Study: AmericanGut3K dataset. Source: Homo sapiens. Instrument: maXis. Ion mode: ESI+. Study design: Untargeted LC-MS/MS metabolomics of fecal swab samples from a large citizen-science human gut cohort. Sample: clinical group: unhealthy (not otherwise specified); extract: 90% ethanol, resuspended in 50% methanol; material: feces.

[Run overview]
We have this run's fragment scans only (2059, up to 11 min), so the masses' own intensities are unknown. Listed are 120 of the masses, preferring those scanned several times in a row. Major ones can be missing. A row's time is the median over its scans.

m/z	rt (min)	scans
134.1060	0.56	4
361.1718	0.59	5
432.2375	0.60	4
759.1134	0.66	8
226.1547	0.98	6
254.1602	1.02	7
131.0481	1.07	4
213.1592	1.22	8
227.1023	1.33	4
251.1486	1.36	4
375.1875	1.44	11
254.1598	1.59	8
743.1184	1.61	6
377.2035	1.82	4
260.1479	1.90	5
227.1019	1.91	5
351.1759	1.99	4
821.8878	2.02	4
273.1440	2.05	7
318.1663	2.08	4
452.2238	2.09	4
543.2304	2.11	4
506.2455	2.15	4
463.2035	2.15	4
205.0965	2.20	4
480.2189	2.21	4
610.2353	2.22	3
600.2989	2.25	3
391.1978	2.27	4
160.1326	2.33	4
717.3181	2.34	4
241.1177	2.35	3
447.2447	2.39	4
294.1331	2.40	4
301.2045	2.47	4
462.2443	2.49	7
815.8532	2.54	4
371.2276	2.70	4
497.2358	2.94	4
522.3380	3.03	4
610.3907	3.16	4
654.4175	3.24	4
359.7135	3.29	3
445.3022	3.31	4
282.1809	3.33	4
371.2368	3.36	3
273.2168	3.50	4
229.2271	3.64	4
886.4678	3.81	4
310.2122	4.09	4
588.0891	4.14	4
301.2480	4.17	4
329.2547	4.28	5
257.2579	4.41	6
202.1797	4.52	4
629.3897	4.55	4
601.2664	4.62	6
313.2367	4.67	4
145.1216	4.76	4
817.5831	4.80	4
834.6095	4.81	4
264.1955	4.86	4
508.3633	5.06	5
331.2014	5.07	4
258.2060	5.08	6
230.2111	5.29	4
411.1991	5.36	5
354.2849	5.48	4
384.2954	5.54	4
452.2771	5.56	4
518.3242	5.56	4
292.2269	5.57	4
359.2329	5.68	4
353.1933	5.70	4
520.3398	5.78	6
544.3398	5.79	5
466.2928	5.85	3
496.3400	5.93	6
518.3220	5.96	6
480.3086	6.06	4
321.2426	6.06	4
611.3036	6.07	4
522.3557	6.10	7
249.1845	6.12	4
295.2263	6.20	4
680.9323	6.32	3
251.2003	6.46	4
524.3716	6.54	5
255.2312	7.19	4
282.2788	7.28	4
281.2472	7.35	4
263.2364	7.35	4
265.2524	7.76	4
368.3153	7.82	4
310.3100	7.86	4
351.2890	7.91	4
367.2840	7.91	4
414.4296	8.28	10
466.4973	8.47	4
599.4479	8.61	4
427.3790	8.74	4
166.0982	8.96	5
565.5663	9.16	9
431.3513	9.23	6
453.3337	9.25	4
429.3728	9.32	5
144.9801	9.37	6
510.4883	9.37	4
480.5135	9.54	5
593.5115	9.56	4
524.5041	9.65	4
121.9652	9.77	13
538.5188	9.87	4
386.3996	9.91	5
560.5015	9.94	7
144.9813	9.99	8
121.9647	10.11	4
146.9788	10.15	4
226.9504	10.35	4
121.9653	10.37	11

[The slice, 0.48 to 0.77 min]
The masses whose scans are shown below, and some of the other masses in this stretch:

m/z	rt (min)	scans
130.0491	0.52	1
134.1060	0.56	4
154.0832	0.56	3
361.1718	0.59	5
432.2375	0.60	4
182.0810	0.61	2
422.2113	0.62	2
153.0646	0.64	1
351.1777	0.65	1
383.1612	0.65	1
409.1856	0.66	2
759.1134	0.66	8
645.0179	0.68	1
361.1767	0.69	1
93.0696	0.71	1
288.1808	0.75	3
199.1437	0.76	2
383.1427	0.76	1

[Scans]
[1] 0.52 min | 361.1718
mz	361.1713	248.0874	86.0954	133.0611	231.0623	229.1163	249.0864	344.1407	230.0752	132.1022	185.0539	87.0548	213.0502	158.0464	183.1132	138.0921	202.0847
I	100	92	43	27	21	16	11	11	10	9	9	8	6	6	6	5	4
C14H25N4O7+; most likely C14H24N4O7 as [M+H]+. No structure assigned. (p = 0.97).
Annotated peaks:
- 86.0954 C5H12N+
- 87.0548 C3H7N2O+
- 185.0539 C7H9N2O4+ (C7H16N2O3 lost)
- 202.0847 C12H12NO2+
- 213.0502 C8H9N2O5+ (C6H16N2O2 lost)
- 229.1163 C10H17N2O4+ (C4H8N2O3 lost)
- 230.0752 C8H12N3O5+ (C6H13NO2 lost)
- 231.0623 C11H9N3O3+•
- 249.0864 C12H13N2O4+
- 361.1713 C14H25N4O7+ precursor

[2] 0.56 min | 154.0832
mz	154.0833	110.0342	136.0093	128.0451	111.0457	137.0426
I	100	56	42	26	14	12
Best ion formula, uncertain: C6H13NNaO2+. This spectrum alone may not be enough to confirm it.

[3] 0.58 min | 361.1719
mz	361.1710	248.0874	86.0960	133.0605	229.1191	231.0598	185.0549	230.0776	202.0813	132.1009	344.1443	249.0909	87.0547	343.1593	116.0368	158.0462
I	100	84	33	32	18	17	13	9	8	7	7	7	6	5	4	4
C14H25N4O7+; most likely C14H24N4O7 as [M+H]+. No structure assigned. (p = 0.98).
Annotated peaks:
- 86.0960 C5H12N+
- 87.0547 C3H7N2O+
- 132.1009 C6H14NO2+
- 133.0605 C4H9N2O3+
- 185.0549 C7H9N2O4+ (C7H16N2O3 lost)
- 202.0813 C7H12N3O4+ (C7H13NO3 lost)
- 229.1191 C13H15N3O+•
- 231.0598 C8H11N2O6+ (C6H14N2O lost)
- 343.1593 C14H23N4O6+ (H2O lost)
- 344.1443 C14H22N3O7+ (NH3 lost)
- 361.1710 C14H25N4O7+ precursor

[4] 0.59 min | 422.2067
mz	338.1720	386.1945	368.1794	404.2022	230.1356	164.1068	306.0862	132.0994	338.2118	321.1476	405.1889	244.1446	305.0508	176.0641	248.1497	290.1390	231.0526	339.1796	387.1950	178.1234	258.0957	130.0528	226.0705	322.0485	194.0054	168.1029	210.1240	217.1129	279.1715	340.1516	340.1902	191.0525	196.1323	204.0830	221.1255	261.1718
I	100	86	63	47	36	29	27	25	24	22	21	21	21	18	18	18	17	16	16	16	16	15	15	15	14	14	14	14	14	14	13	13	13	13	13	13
Best ion formula, uncertain: C24H28N3O4+.

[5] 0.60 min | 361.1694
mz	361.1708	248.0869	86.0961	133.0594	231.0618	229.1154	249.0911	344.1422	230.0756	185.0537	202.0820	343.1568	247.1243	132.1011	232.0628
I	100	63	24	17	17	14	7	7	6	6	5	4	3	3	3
C14H25N4O7+; most likely C14H24N4O7 as [M+H]+. No structure assigned. (p = 0.98).
Annotated peaks:
- 86.0961 C5H12N+
- 132.1011 C6H14NO2+
- 133.0594 C4H9N2O3+
- 185.0537 C7H9N2O4+ (C7H16N2O3 lost)
- 230.0756 C8H12N3O5+ (C6H13NO2 lost)
- 231.0618 C11H9N3O3+•
- 248.0869 C8H14N3O6+ (C6H11NO lost)
- 344.1422 C14H22N3O7+ (NH3 lost)
- 361.1708 C14H25N4O7+ precursor

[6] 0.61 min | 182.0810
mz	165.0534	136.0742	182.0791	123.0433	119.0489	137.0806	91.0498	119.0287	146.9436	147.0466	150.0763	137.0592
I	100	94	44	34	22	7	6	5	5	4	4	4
[M+H]+, C9H11NO3, NC(Cc1ccc(O)cc1)C(=O)O, Tyrosine [level 2].
Annotated peaks:
- 119.0489 C8H7O+ (CH5NO2 lost)
- 123.0433 C7H7O2+ (C2H5NO lost)
- 136.0742 C8H10NO+ (CH2O2 lost)
- 165.0534 C9H9O3+ (NH3 lost)
- 182.0791 C9H12NO3+ precursor

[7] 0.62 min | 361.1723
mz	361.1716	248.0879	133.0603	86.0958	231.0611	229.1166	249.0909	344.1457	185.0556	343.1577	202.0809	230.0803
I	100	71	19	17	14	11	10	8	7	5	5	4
C14H25N4O7+; most likely C14H24N4O7 as [M+H]+. No structure assigned. (p = 0.99).
Annotated peaks:
- 86.0958 C5H12N+
- 133.0603 C4H9N2O3+
- 202.0809 C7H12N3O4+ (C7H13NO3 lost)
- 229.1166 C10H17N2O4+ (C4H8N2O3 lost)
- 230.0803 C13H12NO3+
- 343.1577 C14H23N4O6+ (H2O lost)
- 361.1716 C14H25N4O7+ precursor

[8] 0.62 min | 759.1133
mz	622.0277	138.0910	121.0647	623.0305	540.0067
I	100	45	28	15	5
By mass alone: 138.0910 C8H12NO+, 121.0647 C8H9O+.

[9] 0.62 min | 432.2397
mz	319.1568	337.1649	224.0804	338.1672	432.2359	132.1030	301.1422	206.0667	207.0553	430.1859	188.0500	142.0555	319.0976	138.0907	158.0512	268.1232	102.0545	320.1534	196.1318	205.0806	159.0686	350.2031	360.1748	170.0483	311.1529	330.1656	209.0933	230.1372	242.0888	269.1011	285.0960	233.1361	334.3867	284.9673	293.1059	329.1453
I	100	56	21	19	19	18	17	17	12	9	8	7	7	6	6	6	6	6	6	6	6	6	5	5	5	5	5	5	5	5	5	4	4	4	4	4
By mass alone: 138.0907 C8H12NO+, 102.0545 C4H8NO2+.

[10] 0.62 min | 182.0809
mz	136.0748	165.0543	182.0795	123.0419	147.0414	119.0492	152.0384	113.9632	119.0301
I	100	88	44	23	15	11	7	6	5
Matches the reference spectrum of Tyrosine. Formula C9H11NO3, ion [M+H]+, structure NC(Cc1ccc(O)cc1)C(=O)O.
Annotated peaks:
- 119.0492 C8H7O+ (CH5NO2 lost)
- 136.0748 C8H10NO+ (CH2O2 lost)
- 165.0543 C9H9O3+ (NH3 lost)
- 182.0795 C9H12NO3+ precursor

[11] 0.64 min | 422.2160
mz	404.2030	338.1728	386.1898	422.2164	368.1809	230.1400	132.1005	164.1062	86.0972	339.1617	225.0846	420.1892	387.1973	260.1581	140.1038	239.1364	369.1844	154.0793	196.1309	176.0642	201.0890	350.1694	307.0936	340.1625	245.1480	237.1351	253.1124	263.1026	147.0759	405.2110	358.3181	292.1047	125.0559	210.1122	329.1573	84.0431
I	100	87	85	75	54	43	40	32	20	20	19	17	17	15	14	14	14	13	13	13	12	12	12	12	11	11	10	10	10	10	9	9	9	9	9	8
The ion is C22H32NO7+.

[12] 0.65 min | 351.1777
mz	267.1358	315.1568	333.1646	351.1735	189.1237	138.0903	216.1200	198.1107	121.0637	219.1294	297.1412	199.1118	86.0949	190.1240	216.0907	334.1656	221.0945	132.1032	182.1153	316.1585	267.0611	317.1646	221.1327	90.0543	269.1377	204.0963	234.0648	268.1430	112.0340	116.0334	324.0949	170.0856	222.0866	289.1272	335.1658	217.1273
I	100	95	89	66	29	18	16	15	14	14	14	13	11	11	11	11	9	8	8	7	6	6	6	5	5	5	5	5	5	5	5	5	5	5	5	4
Precursor loses H2O to 333.1646, C6H10O5 to 189.1237. By mass alone: 90.0543 C3H8NO2+.

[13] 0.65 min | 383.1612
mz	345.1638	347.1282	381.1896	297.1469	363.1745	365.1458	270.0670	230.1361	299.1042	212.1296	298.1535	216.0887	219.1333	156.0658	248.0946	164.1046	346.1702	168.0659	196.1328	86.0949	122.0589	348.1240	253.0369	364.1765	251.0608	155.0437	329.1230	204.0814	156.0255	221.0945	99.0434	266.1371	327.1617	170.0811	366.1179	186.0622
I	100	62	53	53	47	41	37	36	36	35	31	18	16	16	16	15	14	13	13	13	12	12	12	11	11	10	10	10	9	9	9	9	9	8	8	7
By mass alone: 155.0437 C6H7N2O3+, 99.0434 C5H7O2+.

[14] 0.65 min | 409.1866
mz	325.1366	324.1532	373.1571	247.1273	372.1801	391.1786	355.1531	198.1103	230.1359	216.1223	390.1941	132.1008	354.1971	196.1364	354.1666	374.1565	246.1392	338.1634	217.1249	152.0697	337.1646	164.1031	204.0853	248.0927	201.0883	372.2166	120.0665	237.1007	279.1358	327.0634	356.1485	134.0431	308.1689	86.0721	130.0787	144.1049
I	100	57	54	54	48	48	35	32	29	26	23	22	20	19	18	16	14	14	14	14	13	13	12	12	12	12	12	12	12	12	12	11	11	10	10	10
Precursor loses 3 H2O to 355.1531. By mass alone: 152.0697 C8H10NO2+.

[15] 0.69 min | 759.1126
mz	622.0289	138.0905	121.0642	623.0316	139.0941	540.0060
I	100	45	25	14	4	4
By mass alone: 138.0905 C8H12NO+, 121.0642 C8H9O+.

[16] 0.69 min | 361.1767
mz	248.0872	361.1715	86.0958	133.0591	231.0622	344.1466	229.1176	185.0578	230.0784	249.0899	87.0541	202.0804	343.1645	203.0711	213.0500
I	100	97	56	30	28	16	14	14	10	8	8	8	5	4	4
By mass alone: 87.0541 C3H7N2O+, 86.0958 C5H12N+.

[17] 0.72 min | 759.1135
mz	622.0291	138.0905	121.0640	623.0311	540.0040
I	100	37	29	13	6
By mass alone: 138.0905 C8H12NO+, 121.0640 C8H9O+.

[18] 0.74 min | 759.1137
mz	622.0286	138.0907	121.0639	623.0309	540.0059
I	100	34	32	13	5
By mass alone: 138.0907 C8H12NO+, 121.0639 C8H9O+.

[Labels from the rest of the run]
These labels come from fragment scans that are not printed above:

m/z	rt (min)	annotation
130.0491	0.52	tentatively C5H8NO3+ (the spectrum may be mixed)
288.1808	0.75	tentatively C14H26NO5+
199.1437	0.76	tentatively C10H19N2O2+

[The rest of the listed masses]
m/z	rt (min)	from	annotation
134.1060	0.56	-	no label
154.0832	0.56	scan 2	tentatively C6H13NNaO2+
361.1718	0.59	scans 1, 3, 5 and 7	probably C14H24N4O7 [M+H]+
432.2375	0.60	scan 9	no label
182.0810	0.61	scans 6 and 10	putatively Tyrosine, C9H11NO3 [M+H]+
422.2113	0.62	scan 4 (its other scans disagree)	tentatively C24H28N3O4+
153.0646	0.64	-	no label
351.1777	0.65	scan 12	no label
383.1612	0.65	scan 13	no label
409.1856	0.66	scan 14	no label
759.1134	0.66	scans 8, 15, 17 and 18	no label
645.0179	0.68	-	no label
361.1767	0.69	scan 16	no label
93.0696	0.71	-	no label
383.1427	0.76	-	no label